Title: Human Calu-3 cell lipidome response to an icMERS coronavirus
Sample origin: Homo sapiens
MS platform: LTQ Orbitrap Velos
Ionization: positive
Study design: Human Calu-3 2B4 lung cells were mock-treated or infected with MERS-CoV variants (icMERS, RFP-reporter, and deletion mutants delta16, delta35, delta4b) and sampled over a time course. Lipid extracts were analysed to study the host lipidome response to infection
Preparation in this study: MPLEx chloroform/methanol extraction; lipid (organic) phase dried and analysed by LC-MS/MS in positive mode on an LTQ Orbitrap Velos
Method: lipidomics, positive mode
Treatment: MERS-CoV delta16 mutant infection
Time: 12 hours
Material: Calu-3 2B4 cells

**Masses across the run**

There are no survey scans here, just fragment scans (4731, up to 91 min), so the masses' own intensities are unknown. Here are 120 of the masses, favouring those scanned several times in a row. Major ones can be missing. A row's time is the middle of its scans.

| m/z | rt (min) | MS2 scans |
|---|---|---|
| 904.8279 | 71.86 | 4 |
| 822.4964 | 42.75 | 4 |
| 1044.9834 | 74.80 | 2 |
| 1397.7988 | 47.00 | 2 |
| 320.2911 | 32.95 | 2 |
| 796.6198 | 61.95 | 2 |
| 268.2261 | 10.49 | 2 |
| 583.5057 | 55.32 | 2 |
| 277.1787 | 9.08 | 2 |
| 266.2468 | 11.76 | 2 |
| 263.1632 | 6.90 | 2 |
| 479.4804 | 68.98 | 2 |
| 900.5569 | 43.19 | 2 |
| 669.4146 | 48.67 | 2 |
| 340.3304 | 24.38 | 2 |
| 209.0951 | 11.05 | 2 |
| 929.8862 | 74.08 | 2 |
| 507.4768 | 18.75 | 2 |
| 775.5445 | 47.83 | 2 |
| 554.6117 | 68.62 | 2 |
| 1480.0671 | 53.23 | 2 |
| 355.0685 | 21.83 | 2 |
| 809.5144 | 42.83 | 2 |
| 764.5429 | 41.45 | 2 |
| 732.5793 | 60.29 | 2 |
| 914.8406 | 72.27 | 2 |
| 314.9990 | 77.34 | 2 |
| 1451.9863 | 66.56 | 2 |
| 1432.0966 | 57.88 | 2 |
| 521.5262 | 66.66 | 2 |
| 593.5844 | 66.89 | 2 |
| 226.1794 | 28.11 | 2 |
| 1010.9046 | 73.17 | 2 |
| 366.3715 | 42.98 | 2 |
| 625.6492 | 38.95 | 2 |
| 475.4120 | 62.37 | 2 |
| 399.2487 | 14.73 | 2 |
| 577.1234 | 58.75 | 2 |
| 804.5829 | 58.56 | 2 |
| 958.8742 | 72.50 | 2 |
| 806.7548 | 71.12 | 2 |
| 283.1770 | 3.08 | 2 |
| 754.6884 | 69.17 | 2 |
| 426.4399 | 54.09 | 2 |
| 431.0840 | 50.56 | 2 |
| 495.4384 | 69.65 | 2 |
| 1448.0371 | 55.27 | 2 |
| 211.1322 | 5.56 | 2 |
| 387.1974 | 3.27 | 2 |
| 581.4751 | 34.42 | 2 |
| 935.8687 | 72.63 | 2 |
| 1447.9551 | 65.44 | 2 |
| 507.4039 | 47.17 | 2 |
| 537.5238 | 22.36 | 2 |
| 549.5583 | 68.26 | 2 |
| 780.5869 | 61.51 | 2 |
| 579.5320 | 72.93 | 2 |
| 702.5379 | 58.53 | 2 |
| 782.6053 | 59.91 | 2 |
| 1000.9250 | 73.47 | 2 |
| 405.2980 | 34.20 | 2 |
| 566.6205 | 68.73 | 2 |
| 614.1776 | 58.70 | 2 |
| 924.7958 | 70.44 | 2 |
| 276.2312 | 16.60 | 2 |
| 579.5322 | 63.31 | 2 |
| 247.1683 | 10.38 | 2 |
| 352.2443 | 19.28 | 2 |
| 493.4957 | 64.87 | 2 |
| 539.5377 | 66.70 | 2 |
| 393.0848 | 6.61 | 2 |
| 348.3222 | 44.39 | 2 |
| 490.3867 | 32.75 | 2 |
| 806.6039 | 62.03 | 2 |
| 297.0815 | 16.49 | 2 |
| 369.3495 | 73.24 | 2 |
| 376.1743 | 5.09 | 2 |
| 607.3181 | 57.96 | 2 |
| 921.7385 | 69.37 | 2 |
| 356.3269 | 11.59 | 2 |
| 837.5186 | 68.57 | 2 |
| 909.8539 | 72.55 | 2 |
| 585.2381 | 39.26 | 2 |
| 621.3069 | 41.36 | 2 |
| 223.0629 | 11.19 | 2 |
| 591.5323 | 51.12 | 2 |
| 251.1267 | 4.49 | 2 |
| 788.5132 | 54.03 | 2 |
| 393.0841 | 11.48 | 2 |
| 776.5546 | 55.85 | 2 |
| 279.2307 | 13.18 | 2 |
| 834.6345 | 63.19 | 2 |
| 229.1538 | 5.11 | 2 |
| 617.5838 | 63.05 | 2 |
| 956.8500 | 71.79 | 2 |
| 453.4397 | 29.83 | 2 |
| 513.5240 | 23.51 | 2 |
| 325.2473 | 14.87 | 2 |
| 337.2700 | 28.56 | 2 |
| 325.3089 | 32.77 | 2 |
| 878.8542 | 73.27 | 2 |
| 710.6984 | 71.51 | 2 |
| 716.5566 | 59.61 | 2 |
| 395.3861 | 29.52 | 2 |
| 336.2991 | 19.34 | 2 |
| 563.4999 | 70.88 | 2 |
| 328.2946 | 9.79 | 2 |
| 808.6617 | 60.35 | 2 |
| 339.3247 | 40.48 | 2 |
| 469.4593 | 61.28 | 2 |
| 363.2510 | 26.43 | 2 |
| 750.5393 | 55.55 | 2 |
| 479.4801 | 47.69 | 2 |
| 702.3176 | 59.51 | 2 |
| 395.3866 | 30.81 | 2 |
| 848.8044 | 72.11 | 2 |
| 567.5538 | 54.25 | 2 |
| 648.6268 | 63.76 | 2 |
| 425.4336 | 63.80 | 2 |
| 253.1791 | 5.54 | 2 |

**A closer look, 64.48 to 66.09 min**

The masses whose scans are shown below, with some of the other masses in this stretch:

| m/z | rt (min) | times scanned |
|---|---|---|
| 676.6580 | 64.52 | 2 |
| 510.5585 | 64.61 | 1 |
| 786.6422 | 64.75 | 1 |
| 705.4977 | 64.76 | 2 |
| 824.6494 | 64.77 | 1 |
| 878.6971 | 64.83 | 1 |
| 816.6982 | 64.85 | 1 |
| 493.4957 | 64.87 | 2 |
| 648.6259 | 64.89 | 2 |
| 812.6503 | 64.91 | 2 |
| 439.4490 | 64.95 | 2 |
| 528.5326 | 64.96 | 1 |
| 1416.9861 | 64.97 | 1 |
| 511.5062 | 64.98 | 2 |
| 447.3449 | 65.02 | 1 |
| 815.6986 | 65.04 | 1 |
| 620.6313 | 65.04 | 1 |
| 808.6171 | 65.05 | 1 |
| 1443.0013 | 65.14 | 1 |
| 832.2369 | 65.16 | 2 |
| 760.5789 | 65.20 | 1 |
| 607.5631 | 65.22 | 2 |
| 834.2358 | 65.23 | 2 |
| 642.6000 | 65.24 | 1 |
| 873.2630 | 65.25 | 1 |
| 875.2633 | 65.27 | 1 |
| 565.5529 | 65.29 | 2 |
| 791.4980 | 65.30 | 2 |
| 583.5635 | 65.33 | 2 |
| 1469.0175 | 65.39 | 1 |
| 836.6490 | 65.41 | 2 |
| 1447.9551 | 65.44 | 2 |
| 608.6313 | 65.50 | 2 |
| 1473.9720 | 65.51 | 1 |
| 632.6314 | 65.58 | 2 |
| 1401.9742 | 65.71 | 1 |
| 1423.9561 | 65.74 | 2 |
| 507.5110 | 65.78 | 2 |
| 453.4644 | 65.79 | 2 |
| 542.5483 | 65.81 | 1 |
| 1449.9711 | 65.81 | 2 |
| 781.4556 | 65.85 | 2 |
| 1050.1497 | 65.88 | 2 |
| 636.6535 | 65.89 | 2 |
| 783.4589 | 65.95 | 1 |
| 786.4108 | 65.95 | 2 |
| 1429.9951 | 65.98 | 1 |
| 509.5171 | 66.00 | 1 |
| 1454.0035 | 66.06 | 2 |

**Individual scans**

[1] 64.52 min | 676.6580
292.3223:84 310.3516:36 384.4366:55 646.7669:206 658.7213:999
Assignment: Likely inorganic or metal-containing ion. Estimated probability 0.80.

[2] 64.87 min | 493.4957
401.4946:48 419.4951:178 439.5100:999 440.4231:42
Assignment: Tentative composition C33H65O2+. This scan alone may not settle the call. Much of the strong signal is not assigned to this ion.

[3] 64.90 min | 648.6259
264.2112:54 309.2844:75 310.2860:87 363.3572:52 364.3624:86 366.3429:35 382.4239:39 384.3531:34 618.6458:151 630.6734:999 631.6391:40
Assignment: Composition C42H82NO3+; not identified further. This scan alone may not settle the call. Much of the strong signal is not assigned to this ion.

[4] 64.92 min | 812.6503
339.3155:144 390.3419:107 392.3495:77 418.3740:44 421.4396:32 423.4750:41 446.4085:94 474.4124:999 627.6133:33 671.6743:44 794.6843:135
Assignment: Composition C47H91NO7P+; not identified further. This scan alone may not settle the call.

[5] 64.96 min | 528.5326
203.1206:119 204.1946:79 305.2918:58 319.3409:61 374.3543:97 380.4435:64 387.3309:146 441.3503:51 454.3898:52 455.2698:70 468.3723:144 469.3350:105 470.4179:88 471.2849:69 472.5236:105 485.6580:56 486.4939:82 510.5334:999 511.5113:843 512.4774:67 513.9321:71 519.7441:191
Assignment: Tentative composition C33H70NO3+.

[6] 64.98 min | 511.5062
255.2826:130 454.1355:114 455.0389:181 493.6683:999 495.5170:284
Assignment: Composition C33H67O3+; not identified further. This scan alone may not settle the call.

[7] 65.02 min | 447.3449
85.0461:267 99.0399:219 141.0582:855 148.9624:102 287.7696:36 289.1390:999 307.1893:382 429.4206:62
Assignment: Tentative composition C28H47O4+. Much of the strong signal is not assigned to this ion.

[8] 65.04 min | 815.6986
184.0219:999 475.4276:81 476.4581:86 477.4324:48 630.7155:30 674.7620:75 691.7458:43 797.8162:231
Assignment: Tentative composition C47H96N2O6P+. This scan alone may not settle the call. Much of the strong signal is not assigned to this ion.

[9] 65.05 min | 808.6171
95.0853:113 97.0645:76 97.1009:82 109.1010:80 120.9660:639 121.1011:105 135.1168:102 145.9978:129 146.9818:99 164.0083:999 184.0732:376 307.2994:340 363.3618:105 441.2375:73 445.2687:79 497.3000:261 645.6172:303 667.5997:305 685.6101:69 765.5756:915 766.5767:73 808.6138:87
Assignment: Tentative composition C47H87NO7P+. Estimated probability 0.80. Class: Glycerophospholipids.
Assigned peaks:
m/z 95.0853 C7H11+
m/z 97.0645 C6H9O+
m/z 97.1009 C7H13+
m/z 109.1010 C8H13+
m/z 121.1011 C9H13+
m/z 135.1168 C10H15+
m/z 184.0732 C5H15NO4P+
m/z 307.2994 C21H39O+
m/z 363.3618 C25H47O+
m/z 645.6172 C43H81O3+ (C4H6NO4P lost)
m/z 667.5997 C45H79O3+ (C2H8NO4P lost)
m/z 685.6101 C45H81O4+ (C2H6NO3P lost)
m/z 765.5756 C45H82O7P+ (C2H5N lost)
m/z 808.6138 precursor

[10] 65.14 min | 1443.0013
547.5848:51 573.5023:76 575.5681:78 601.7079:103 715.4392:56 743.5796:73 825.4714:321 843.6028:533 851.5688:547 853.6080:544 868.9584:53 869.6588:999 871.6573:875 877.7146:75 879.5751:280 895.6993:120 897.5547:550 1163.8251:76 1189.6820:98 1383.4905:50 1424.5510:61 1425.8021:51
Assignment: Tentative composition C79H146NO17P2+. Much of the strong signal is not assigned to this ion.

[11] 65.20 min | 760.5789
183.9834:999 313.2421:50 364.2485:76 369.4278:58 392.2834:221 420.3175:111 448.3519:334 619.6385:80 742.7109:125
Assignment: Tentative composition C42H83NO8P+. This scan alone may not settle the call. Much of the strong signal is not assigned to this ion.

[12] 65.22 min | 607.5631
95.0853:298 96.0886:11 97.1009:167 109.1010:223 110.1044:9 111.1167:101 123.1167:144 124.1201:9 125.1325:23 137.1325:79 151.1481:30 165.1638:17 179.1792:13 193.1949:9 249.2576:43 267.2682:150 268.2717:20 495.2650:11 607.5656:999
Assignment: Composition C39H75O4+; not identified further. Estimated probability 1.00. Class: Glycerolipids.
Assigned peaks:
m/z 95.0853 C7H11+
m/z 97.1009 C7H13+
m/z 109.1010 C8H13+
m/z 111.1167 C8H15+
m/z 123.1167 C9H15+
m/z 125.1325 C9H17+
m/z 137.1325 C10H17+
m/z 151.1481 C11H19+
m/z 165.1638 C12H21+
m/z 179.1792 C13H23+
m/z 249.2576 C18H33+
m/z 267.2682 C18H35O+
m/z 607.5656 precursor

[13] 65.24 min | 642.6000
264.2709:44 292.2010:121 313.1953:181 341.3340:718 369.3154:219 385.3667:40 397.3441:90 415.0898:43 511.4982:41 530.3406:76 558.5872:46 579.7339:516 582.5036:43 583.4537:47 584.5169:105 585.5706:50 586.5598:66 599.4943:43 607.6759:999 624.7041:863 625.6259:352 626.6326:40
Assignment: Tentative composition C39H80NO5+.

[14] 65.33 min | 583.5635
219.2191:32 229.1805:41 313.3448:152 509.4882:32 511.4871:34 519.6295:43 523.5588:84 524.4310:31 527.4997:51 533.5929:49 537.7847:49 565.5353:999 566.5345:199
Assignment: Composition C37H75O4+; not identified further. This scan alone may not settle the call.

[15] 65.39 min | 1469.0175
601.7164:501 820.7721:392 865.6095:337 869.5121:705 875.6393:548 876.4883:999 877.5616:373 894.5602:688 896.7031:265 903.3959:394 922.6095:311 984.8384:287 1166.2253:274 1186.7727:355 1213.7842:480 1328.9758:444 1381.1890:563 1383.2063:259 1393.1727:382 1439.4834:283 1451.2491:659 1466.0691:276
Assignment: Tentative composition C81H148NO17P2+. Much of the strong signal is not assigned to this ion.

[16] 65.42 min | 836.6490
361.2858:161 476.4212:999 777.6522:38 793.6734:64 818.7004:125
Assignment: Composition C49H91NO7P+; not identified further. Estimated probability 0.96. Class: Glycerophospholipids. This scan alone may not settle the call.
Assigned peaks:
m/z 361.2858 C20H42O3P+
m/z 476.4212 C27H59NO3P+

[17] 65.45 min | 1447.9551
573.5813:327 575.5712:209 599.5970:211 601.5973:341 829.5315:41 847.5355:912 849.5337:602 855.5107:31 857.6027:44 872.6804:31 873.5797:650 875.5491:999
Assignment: Tentative composition C79H142NaO17P2+. This ion alone may not settle the call. Much of the strong signal is not assigned to this ion.

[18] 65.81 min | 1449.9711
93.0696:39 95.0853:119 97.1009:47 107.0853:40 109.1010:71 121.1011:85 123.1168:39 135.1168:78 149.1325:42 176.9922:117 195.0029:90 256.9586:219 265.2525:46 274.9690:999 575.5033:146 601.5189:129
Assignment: Tentative composition C79H144NaO17P2+. Estimated probability 0.64.
Assigned peaks:
m/z 95.0853 C7H11+
m/z 97.1009 C7H13+
m/z 109.1010 C8H13+
m/z 121.1011 C9H13+
m/z 135.1168 C10H15+
m/z 149.1325 C11H17+
m/z 176.9922 C3H7NaO5P+
m/z 195.0029 C3H9NaO6P+
m/z 256.9586 C3H8NaO8P2+
m/z 265.2525 C18H33O+
m/z 274.9690 C3H10NaO9P2+

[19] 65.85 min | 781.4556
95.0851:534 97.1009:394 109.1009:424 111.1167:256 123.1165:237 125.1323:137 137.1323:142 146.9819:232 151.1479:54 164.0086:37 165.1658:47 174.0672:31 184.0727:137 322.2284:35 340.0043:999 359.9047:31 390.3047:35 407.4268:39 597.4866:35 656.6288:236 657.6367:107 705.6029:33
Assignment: Fragments with one fitting formula: 151.1479 C11H19+, 137.1323 C10H17+, 125.1323 C9H17+, 123.1165 C9H15+, 111.1167 C8H15+, 109.1009 C8H13+, 97.1009 C7H13+, 95.0851 C7H11+. No confident formula. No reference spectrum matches.

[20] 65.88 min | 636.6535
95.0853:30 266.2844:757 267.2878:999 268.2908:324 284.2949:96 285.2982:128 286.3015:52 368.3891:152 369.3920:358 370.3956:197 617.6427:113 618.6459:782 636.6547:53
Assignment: Tentative composition C42H84NO2+. The selected precursor is its M+2 isotope peak.

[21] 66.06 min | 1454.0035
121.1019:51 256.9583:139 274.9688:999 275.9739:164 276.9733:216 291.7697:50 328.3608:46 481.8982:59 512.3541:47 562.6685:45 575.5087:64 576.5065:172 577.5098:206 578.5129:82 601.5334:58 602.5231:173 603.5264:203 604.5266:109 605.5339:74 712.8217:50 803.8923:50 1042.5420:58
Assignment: Tentative composition C81H147O17P2+. This ion alone may not settle the call.

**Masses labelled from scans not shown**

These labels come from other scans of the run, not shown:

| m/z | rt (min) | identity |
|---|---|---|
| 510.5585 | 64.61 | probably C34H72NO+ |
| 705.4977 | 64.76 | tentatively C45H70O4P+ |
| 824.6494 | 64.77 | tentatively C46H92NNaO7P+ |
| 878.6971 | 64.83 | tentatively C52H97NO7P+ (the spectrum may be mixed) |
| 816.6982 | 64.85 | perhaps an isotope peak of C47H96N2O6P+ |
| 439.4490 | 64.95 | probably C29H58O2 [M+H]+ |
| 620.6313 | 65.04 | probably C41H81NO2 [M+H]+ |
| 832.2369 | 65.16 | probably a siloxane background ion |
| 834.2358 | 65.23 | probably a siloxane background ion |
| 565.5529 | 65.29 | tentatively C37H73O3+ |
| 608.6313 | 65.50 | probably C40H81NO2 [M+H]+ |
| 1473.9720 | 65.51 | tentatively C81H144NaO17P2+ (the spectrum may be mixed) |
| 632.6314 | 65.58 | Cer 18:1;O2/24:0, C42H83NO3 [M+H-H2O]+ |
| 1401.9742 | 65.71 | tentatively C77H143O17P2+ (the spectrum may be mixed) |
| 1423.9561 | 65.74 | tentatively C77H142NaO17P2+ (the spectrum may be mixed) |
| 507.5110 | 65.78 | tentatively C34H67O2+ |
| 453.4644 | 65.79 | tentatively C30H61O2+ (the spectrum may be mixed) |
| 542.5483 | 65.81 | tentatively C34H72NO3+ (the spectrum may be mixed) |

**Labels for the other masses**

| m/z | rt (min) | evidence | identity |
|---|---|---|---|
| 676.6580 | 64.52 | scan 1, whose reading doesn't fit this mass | no label |
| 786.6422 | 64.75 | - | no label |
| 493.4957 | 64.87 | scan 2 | tentatively C33H65O2+ (the spectrum may be mixed) |
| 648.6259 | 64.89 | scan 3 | probably C42H82NO3+ (the spectrum may be mixed) |
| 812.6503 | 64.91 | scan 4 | probably C47H91NO7P+ |
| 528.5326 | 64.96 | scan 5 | tentatively C33H70NO3+ |
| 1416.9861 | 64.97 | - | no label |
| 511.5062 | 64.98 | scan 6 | probably C33H67O3+ |
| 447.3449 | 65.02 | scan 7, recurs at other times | tentatively C28H47O4+ (the spectrum may be mixed) (perhaps background, or a peak's tail) |
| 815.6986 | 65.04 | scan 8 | tentatively C47H96N2O6P+ (the spectrum may be mixed) |
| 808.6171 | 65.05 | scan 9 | tentatively C47H87NO7P+ |
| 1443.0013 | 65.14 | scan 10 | tentatively C79H146NO17P2+ (the spectrum may be mixed) |
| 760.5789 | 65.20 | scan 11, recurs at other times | tentatively C42H83NO8P+ (the spectrum may be mixed) (perhaps background, or a peak's tail) |
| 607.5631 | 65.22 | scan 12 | C39H75O4+ |
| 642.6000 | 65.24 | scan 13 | tentatively C39H80NO5+ |
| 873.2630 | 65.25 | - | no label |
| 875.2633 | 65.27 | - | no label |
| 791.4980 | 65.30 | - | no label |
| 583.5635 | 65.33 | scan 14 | probably C37H75O4+ |
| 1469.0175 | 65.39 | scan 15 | tentatively C81H148NO17P2+ (the spectrum may be mixed) |
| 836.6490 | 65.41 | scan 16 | probably C49H91NO7P+ |
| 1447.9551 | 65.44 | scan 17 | tentatively C79H142NaO17P2+ (the spectrum may be mixed) |
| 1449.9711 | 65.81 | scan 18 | tentatively C79H144NaO17P2+ |
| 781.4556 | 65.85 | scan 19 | no label |
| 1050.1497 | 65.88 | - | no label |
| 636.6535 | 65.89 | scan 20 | perhaps an isotope peak of C42H84NO2+ |
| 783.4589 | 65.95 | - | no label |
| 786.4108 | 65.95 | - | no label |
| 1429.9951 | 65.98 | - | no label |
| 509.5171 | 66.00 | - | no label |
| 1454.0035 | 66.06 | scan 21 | tentatively C81H147O17P2+ |